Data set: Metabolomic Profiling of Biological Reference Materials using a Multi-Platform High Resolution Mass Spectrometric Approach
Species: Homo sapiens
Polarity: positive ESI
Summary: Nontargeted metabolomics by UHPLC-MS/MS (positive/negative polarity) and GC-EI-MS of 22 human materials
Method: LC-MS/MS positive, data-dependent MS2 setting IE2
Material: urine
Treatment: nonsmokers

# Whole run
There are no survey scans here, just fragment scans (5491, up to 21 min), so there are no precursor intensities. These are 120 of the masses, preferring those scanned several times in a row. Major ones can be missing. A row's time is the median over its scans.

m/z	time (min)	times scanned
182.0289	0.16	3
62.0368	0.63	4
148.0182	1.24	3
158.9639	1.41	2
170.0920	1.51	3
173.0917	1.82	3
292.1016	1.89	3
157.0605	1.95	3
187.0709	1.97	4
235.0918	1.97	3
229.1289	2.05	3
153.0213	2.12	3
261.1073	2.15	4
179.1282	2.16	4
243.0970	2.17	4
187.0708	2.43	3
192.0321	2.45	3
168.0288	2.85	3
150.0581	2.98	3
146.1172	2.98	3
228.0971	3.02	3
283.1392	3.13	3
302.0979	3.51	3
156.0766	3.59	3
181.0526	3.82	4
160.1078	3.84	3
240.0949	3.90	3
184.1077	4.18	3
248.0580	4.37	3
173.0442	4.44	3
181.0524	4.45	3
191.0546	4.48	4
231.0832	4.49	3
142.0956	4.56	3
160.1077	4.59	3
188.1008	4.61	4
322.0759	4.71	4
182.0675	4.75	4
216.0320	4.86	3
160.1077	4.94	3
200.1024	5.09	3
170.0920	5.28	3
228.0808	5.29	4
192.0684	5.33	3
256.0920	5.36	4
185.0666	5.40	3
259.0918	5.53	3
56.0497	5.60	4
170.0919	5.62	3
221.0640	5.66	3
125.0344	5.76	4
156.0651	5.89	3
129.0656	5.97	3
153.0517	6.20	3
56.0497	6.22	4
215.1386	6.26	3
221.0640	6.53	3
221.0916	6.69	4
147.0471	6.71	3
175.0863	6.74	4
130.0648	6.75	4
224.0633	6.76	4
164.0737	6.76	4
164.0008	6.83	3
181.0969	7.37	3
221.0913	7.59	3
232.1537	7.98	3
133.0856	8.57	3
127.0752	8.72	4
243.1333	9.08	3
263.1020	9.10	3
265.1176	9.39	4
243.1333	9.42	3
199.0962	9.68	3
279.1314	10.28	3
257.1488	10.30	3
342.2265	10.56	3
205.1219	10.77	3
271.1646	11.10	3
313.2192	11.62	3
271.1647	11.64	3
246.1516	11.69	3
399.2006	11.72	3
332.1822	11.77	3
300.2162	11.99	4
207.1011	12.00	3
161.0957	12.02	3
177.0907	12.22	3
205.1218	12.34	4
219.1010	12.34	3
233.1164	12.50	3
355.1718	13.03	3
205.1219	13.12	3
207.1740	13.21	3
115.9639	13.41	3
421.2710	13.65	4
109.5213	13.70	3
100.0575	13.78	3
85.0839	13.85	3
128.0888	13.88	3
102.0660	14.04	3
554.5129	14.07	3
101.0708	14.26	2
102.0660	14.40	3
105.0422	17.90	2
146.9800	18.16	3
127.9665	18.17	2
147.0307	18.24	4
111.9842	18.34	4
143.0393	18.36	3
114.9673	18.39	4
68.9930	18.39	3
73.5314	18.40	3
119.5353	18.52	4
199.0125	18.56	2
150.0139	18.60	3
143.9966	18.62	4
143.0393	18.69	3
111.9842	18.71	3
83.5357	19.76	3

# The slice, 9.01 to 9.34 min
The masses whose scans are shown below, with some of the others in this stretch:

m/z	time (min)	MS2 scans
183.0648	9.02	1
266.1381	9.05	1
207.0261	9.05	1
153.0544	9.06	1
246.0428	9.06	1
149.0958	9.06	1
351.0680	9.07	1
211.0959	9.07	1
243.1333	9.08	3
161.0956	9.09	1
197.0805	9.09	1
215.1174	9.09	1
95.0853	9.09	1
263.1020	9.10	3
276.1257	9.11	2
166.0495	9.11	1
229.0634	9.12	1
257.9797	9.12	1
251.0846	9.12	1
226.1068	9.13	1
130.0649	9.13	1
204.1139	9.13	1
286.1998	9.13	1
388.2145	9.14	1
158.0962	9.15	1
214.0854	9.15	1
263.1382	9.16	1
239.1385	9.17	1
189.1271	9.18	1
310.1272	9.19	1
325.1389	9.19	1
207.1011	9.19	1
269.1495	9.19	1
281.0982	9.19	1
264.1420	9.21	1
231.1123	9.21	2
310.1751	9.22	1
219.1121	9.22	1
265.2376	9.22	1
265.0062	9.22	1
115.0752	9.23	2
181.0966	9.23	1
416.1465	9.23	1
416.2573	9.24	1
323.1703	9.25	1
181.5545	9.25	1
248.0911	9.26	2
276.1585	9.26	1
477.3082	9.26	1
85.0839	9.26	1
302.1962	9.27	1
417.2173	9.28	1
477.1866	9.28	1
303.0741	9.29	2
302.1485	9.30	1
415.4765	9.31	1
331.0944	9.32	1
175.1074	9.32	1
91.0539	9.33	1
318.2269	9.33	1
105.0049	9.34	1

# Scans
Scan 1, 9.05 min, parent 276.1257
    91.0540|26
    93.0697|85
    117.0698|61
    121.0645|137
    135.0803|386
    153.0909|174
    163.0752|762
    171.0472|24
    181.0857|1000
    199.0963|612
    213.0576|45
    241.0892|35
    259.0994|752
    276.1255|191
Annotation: Ion C12H22NO4S+, likely [M+NH4]+ of C12H18O4S; structure open.
Assigned peaks: 93.0697 C7H9+; 117.0698 C9H9+; 121.0645 C8H9O+; 135.0803 C9H11O+; 153.0909 C9H13O2+; 163.0752 C10H11O2+; 181.0857 C10H13O3+; 199.0963 C10H15O4+ (C2H7NS lost); 213.0576 C10H13O3S+; 259.0994 C12H19O4S+ (NH3 lost); 276.1255 C12H22NO4S+ precursor

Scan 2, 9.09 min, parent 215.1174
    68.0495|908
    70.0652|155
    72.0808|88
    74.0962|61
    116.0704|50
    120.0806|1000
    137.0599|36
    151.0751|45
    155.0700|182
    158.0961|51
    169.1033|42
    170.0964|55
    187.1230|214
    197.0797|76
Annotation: Tentative composition C13H15N2O+.
Assigned peaks: 68.0495 C4H6N+; 70.0652 C4H8N+; 72.0808 C4H10N+; 120.0806 C8H10N+ (C5H5NO lost); 158.0961 C11H12N+ (C2H3NO lost); 170.0964 C12H12N+ (CH3NO lost); 187.1230 C12H15N2+ (CO lost)

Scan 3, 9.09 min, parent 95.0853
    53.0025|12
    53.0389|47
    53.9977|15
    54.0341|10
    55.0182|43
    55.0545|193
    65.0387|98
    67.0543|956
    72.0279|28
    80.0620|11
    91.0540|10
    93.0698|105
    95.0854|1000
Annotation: Composition C7H11+; not identified further.
Assigned peaks: 53.0389 C4H5+ (C3H6 lost); 55.0545 C4H7+ (C3H4 lost); 65.0387 C5H5+ (C2H6 lost); 67.0543 C5H7+ (C2H4 lost); 95.0854 C7H11+ precursor

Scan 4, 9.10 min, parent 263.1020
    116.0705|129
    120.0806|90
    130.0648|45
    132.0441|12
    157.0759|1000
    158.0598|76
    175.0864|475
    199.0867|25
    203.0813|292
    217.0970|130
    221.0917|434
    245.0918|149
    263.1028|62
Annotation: Ion C13H15N2O4+, likely [M+H]+ of C13H14N2O4; structure open.
Assigned peaks: 116.0705 C5H10NO2+; 120.0806 C8H10N+; 130.0648 C9H8N+; 157.0759 C10H9N2+; 158.0598 C10H8NO+; 175.0864 C10H11N2O+ (C3H4O3 lost); 203.0813 C11H11N2O2+ (C2H4O2 lost); 217.0970 C12H13N2O2+ (CH2O2 lost); 221.0917 C11H13N2O3+ (C2H2O lost); 245.0918 C13H13N2O3+ (H2O lost); 263.1028 C13H15N2O4+ precursor
Ranked candidates for C13H14N2O4 [M+H]+: CC(=O)N1C(C(=O)O)CC2(O)c3ccccc3NC12: 0.40; 2-acetamido-3-(2-oxo-1,3-dihydroindol-3-yl)propanoic acid, CC(=O)NC(CC1C(=O)Nc2ccccc21)C(=O)O: 0.16; none of these: 0.44

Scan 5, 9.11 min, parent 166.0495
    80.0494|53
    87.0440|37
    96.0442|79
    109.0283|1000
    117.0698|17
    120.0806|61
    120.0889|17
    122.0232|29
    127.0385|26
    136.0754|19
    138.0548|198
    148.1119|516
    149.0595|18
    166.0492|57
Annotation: Composition C8H8NO3+; not identified further.
Assigned peaks: 80.0494 C5H6N+ (C3H2O3 lost); 96.0442 C5H6NO+ (C3H2O2 lost); 109.0283 C6H5O2+ (C2H3NO lost); 138.0548 C7H8NO2+ (CO lost); 166.0492 C8H8NO3+ precursor
Ranked candidates for C8H9NO4 [M+H-H2O]+: 2-[(2-methylfuran-3-carbonyl)amino]acetic acid, Cc1occc1C(=O)NCC(=O)O: 0.10; none of these: 0.90

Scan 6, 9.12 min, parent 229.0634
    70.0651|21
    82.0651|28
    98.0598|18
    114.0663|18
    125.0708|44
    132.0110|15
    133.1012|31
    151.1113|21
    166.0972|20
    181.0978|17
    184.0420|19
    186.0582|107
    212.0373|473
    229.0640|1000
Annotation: Composition C9H13N2O3S+; not identified further.
Assigned peaks: 70.0651 C4H8N+; 82.0651 C5H8N+; 125.0708 C6H9N2O+; 186.0582 C8H12NO2S+ (HNCO lost); 212.0373 C9H10NO3S+ (NH3 lost); 229.0640 C9H13N2O3S+ precursor

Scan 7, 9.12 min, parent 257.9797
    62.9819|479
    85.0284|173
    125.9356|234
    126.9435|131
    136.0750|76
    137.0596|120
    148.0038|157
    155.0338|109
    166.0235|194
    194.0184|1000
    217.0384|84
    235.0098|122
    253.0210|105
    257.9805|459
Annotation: Formula: undetermined. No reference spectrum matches.

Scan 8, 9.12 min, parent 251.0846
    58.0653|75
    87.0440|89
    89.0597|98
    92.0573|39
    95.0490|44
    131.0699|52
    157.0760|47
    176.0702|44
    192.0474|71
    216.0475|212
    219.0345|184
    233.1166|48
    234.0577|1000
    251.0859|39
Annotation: Composition C12H15N2O2S+; not identified further.
Assigned peaks: 58.0653 C3H8N+; 87.0440 C4H7O2+; 95.0490 C6H7O+; 157.0760 C10H9N2+ (C2H6O2S lost); 176.0702 C10H10NO2+ (C2H5NS lost); 192.0474 C10H10NOS+ (C2H5NO lost); 216.0475 C12H10NOS+ (H2O + NH3 lost); 219.0345 C11H9NO2S+•; 234.0577 C12H12NO2S+ (NH3 lost); 251.0859 C12H15N2O2S+ precursor
Ranked candidates for C12H14N2O2S [M+H]+: 2-amino-3-(5-methylsulfanyl-1H-indol-3-yl)propanoic acid, CSc1ccc2[nH]cc(CC(N)C(=O)O)c2c1: 0.11; none of these: 0.89

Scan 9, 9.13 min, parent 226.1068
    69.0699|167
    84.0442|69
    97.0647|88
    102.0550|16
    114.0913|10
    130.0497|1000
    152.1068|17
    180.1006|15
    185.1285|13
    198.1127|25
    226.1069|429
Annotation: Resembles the [M+H]+ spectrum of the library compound (CCCC=CC(=O)NC(CCC(N)=O)C(=O)O, m/z 243.1339); the precursor differs by -H3N. Ion formula C11H16NO4+. The link is tentative.
Assigned peaks: 69.0699 C5H9+; 84.0442 C4H6NO+; 97.0647 C6H9O+; 102.0550 C4H8NO2+; 114.0913 C6H12NO+; 130.0497 C5H8NO3+ (C6H8O lost); 152.1068 C9H14NO+ (C2H2O3 lost); 198.1127 C10H16NO3+ (CO lost); 226.1069 C11H16NO4+ precursor

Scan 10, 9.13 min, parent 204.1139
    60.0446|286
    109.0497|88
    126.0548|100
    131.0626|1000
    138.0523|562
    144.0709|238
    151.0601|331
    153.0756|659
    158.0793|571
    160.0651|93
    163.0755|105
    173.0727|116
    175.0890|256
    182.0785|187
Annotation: Mass differences fit CH5N to 173.0727. By mass alone: 60.0446 C2H6NO+. Formula: undetermined. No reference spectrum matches.

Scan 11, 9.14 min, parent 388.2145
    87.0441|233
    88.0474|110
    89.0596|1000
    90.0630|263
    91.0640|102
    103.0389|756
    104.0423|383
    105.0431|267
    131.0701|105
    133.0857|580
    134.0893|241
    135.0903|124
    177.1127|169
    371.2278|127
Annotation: Tentative composition C19H34NO5S+.
Assigned peaks: 87.0441 C4H7O2+; 103.0389 C4H7O3+; 131.0701 C6H11O3+

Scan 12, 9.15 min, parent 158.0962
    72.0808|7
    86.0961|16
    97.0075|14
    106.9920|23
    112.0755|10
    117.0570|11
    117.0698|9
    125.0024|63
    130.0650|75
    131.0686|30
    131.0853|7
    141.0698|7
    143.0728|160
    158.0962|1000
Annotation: Composition C11H12N+; not identified further. May be an in-source fragment.
Assigned peaks: 117.0698 C9H9+ (C2H3N lost); 130.0650 C9H8N+ (C2H4 lost); 131.0853 C10H11+ (HCN lost); 141.0698 C11H9+ (NH3 lost); 143.0728 C10H9N+•; 158.0962 C11H12N+ precursor

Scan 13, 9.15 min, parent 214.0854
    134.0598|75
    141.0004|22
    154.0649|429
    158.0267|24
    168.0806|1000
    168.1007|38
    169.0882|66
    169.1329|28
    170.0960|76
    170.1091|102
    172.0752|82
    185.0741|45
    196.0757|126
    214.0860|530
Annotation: Composition C13H12NO2+; not identified further.
Assigned peaks: 134.0598 C8H8NO+ (C5H4O lost); 154.0649 C11H8N+ (C2H4O2 lost); 168.0806 C12H10N+ (CH2O2 lost); 170.0960 C12H12N+ (CO2 lost); 172.0752 C11H10NO+ (C2H2O lost); 196.0757 C13H10NO+ (H2O lost); 214.0860 C13H12NO2+ precursor

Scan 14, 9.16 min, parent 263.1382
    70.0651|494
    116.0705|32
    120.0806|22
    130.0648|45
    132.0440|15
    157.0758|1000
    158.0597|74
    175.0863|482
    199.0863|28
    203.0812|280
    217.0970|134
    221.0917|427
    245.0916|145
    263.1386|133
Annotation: Tentative composition C14H19N2O3+.
Assigned peaks: 70.0651 C4H8N+; 130.0648 C9H8N+; 157.0758 C10H9N2+; 158.0597 C10H8NO+; 175.0863 C10H11N2O+ (C4H8O2 lost); 203.0812 C11H11N2O2+ (C3H8O lost); 217.0970 C12H13N2O2+ (C2H6O lost); 221.0917 C11H13N2O3+ (C3H6 lost); 263.1386 C14H19N2O3+ precursor

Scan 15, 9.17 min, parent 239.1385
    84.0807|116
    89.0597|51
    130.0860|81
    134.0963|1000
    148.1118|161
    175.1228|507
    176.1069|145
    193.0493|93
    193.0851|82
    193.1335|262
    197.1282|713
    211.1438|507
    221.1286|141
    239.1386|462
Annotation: Ion C12H19N2O3+, likely [M+H]+ of C12H18N2O3; structure open. Likely class: Carboxylic acids and derivatives.
Assigned peaks: 84.0807 C5H10N+; 130.0860 C6H12NO2+; 134.0963 C9H12N+; 148.1118 C10H14N+ (C2H5NO3 lost); 175.1228 C11H15N2+ (CH2O2 + H2O lost); 176.1069 C11H14NO+ (CH5NO2 lost); 193.0851 C11H13O3+ (CH6N2 lost); 193.1335 C11H17N2O+ (CH2O2 lost); 197.1282 C10H17N2O2+ (C2H2O lost); 211.1438 C11H19N2O2+ (CO lost); 221.1286 C12H17N2O2+ (H2O lost); 239.1386 C12H19N2O3+ precursor
Ranked candidates for C12H18N2O3 [M+H]+: CC(=O)NC(CCCCn1cccc1)C(=O)O (in silico): 0.13; CC(=O)c1cccn1CCCCC(N)C(=O)O (in silico): 0.06; none of these: 0.81

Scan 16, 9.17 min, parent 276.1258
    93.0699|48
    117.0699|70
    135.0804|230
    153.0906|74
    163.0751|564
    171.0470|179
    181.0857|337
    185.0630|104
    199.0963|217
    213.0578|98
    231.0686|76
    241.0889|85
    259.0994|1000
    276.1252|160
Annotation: Ion C12H22NO4S+, likely [M+NH4]+ of C12H18O4S; structure open.
Assigned peaks: 93.0699 C7H9+; 117.0699 C9H9+; 135.0804 C9H11O+; 153.0906 C9H13O2+; 163.0751 C10H11O2+; 171.0470 C8H11O2S+; 181.0857 C10H13O3+; 185.0630 C9H13O2S+ (C3H9NO2 lost); 199.0963 C10H15O4+ (C2H7NS lost); 213.0578 C10H13O3S+; 231.0686 C10H15O4S+ (C2H7N lost); 241.0889 C12H17O3S+ (H2O + NH3 lost); 259.0994 C12H19O4S+ (NH3 lost); 276.1252 C12H22NO4S+ precursor

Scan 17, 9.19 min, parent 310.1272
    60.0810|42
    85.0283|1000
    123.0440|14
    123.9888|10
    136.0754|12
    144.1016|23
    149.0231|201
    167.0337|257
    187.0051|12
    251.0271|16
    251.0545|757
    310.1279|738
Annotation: Composition C15H20NO6+; not identified further.
Assigned peaks: 60.0810 C3H10N+; 85.0283 C4H5O2+; 149.0231 C8H5O3+; 167.0337 C8H7O4+; 251.0545 C12H11O6+ (C3H9N lost); 310.1279 C15H20NO6+ precursor

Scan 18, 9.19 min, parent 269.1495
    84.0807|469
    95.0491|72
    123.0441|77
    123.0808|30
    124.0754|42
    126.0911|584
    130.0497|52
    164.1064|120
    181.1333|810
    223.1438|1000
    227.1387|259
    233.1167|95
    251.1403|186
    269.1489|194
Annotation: Ion C13H21N2O4+, likely [M+H]+ of C13H20N2O4; structure open. Likely class: Carboxylic acids and derivatives.
Assigned peaks: 84.0807 C5H10N+; 95.0491 C6H7O+; 123.0441 C7H7O2+; 124.0754 C7H10NO+; 126.0911 C7H12NO+; 130.0497 C5H8NO3+; 164.1064 C10H14NO+; 181.1333 C10H17N2O+ (C3H4O3 lost); 223.1438 C12H19N2O2+ (CH2O2 lost); 227.1387 C11H19N2O3+ (C2H2O lost); 269.1489 C13H21N2O4+ precursor
Ranked candidates for C13H20N2O4 [M+H]+: C#CCCC(=O)NCCCCC(NC(C)=O)C(=O)O (in silico): 0.15; CC(=O)NC(CCCCNCc1ccco1)C(=O)O: 0.04; none of these: 0.81

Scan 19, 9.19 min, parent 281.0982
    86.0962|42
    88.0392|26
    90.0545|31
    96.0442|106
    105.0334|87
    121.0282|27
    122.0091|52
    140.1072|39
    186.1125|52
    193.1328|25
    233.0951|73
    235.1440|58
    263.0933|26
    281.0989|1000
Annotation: Mass differences fit CH4S to 233.0951. Formula candidates: C10H21N2O3S2+ 0.69. The first would be C10H20N2O3S2 as [M+H]+. If C10H21N2O3S2+: fragments: 233.0951 C9H17N2O3S+, 186.1125 C9H16NO3+, 140.1072 C8H14NO+, 122.0091 C3H8NS2+, 121.0282 C7H5O2+, 105.0334 C7H5O+, 96.0442 C5H6NO+, 90.0545 C3H8NO2+, 88.0392 C3H6NO2+, 86.0962 C5H12N+. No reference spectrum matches.

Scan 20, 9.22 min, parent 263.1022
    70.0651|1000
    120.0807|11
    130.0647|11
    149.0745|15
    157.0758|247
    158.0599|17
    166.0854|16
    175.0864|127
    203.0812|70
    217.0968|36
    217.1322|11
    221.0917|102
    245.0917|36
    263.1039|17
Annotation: Ion C13H15N2O4+, likely [M+H]+ of C13H14N2O4; structure open.
Assigned peaks: 70.0651 C4H8N+; 157.0758 C10H9N2+; 175.0864 C10H11N2O+ (C3H4O3 lost); 203.0812 C11H11N2O2+ (C2H4O2 lost); 221.0917 C11H13N2O3+ (C2H2O lost); 263.1039 C13H15N2O4+ precursor

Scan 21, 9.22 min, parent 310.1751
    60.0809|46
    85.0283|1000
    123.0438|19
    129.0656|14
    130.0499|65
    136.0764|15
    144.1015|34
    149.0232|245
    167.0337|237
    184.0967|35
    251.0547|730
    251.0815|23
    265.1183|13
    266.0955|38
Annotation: Composition C15H24N3O4+; not identified further. This ion alone may not settle the call.
Assigned peaks: 60.0809 C3H10N+; 85.0283 C4H5O2+; 130.0499 C5H8NO3+; 149.0232 C8H5O3+; 167.0337 C8H7O4+

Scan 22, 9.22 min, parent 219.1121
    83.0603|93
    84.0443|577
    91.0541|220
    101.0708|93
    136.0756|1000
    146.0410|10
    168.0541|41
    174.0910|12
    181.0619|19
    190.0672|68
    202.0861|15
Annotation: Ion C12H15N2O2+, likely [M+H]+ of C12H14N2O2; structure open.
Assigned peaks: 83.0603 C4H7N2+; 84.0443 C4H6NO+; 91.0541 C7H7+; 101.0708 C4H9N2O+; 136.0756 C8H10NO+ (C4H5NO lost)

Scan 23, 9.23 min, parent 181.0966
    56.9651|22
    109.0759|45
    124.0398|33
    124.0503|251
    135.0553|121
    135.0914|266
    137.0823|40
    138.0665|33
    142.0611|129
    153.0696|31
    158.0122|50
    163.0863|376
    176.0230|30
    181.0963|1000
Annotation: Composition C9H13N2O2+; not identified further.
Assigned peaks: 109.0759 C6H9N2+ (C3H4O2 lost); 124.0398 C6H6NO2+ (C3H7N lost); 135.0553 C7H7N2O+ (C2H6O lost); 135.0914 C8H11N2+ (CH2O2 lost); 163.0863 C9H11N2O+ (H2O lost); 181.0963 C9H13N2O2+ precursor

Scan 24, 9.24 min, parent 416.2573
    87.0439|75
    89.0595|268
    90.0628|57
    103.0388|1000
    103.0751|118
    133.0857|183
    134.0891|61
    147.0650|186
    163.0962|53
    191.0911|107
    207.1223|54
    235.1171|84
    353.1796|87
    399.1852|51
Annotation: By mass alone: 163.0962 C7H15O4+, 147.0650 C6H11O4+, 133.0857 C6H13O3+, 103.0751 C5H11O2+, 103.0388 C4H7O3+, 89.0595 C4H9O2+, 87.0439 C4H7O2+. Possible markers: 133.0857 (polyethylene glycol unit), 89.0595 (polyethylene glycol unit). Formula: undetermined. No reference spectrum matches.

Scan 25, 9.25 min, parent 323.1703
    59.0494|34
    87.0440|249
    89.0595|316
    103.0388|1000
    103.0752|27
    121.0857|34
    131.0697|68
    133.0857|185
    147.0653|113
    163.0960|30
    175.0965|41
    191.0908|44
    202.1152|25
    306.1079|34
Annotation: Composition C14H27O8+; not identified further.
Assigned peaks: 87.0440 C4H7O2+; 89.0595 C4H9O2+; 103.0388 C4H7O3+; 131.0697 C6H11O3+; 133.0857 C6H13O3+; 147.0653 C6H11O4+; 175.0965 C8H15O4+; 191.0908 C8H15O5+
Ranked candidates for C14H26O8 [M+H]+: 1,4,7,10,13,16,19-heptaoxacyclohenicosan-2-one, O=C1COCCOCCOCCOCCOCCOCCO1: 0.43; none of these: 0.57

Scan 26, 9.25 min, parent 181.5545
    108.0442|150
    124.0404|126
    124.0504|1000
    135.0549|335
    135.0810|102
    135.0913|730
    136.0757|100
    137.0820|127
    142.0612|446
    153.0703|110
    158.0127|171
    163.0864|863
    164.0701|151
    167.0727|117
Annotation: Formula: undetermined. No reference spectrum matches.

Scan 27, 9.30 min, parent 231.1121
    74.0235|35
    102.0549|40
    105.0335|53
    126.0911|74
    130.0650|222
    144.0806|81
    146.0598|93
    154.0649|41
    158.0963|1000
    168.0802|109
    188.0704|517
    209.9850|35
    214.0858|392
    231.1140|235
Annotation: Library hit: Tetrahydroharman-3-carboxylic acid; C13H14N2O2; [M+H]+; CC1NC(C(=O)O)Cc2c1[nH]c1ccccc21.
Assigned peaks: 74.0235 C2H4NO2+; 102.0549 C4H8NO2+; 130.0650 C9H8N+ indolylmethyl (quinolinium); 144.0806 C10H10N+ (C3H5NO2 lost); 146.0598 C9H8NO+ (C4H7NO lost); 154.0649 C11H8N+ (C2H7NO2 lost); 158.0963 C11H12N+ (C2H3NO2 lost); 168.0802 C12H10N+ (CH5NO2 lost); 188.0704 C11H10NO2+ (C2H5N lost); 214.0858 C13H12NO2+ (NH3 lost); 231.1140 C13H15N2O2+ precursor

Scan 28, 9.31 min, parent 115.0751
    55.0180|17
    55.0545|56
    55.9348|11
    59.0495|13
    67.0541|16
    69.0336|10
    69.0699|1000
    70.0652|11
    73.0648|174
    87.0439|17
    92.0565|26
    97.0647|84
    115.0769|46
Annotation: Ion C6H11O2+, likely [M+H]+ of C6H10O2; structure open.
Assigned peaks: 55.0545 C4H7+ (C2H4O2 lost); 69.0699 C5H9+ (CH2O2 lost); 73.0648 C4H9O+ (C2H2O lost); 97.0647 C6H9O+ (H2O lost)

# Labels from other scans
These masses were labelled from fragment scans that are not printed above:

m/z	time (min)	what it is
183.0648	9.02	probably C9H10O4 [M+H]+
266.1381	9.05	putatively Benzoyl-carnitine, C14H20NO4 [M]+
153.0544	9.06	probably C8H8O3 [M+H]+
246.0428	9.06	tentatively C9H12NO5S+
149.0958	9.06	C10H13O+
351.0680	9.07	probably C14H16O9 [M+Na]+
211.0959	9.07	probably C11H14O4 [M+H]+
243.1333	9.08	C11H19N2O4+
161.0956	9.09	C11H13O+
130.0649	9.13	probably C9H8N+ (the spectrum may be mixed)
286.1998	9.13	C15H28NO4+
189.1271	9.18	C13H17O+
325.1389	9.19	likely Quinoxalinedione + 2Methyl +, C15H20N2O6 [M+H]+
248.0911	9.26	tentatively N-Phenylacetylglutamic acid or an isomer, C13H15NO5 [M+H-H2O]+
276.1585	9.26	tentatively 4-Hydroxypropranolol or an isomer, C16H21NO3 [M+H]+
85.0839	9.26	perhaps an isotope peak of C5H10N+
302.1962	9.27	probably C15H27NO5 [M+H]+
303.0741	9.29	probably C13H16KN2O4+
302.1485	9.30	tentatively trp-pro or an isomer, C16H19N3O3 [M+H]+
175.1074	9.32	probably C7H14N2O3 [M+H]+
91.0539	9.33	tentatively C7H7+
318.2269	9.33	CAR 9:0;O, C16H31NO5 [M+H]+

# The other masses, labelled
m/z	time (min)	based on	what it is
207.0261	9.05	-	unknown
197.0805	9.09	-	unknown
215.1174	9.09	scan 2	tentatively C13H15N2O+
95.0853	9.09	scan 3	C7H11+
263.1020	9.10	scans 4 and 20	probably C13H14N2O4 [M+H]+
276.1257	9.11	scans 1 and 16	probably C12H18O4S [M+NH4]+
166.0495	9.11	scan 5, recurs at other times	C8H8NO3+ (perhaps background, or a peak's tail)
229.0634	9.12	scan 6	C9H13N2O3S+
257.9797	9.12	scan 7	unknown
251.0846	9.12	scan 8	C12H15N2O2S+
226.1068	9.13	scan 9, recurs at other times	C11H16NO4+ (perhaps background, or a peak's tail)
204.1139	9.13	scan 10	unknown
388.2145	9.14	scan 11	tentatively C19H34NO5S+
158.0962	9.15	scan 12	C11H12N+
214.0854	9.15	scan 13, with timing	probably [M+H-NH3]+ of the molecule that gives 231.1123 (putatively Tetrahydroharman-3-carboxylic acid)
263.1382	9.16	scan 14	tentatively C14H19N2O3+
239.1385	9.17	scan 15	probably C12H18N2O3 [M+H]+
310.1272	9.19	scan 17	C15H20NO6+
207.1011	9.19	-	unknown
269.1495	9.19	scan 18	probably C13H20N2O4 [M+H]+
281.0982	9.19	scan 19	unknown
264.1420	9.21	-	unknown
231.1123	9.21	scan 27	putatively Tetrahydroharman-3-carboxylic acid, C13H14N2O2 [M+H]+
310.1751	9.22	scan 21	probably C15H24N3O4+
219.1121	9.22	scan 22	probably C12H14N2O2 [M+H]+
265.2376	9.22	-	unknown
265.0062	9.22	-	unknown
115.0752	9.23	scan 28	probably C6H10O2 [M+H]+
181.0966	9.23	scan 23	C9H13N2O2+
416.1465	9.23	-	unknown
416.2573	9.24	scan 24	unknown
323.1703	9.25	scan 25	C14H27O8+
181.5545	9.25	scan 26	unknown
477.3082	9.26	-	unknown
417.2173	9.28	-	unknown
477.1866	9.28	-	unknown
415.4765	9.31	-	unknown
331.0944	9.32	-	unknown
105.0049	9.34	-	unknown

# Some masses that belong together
- At 9.21 min, 2 masses probably come from one molecule, putatively Tetrahydroharman-3-carboxylic acid (C13H14N2O2): 231.1123 [M+H]+ and 214.0854 [M+H-NH3]+.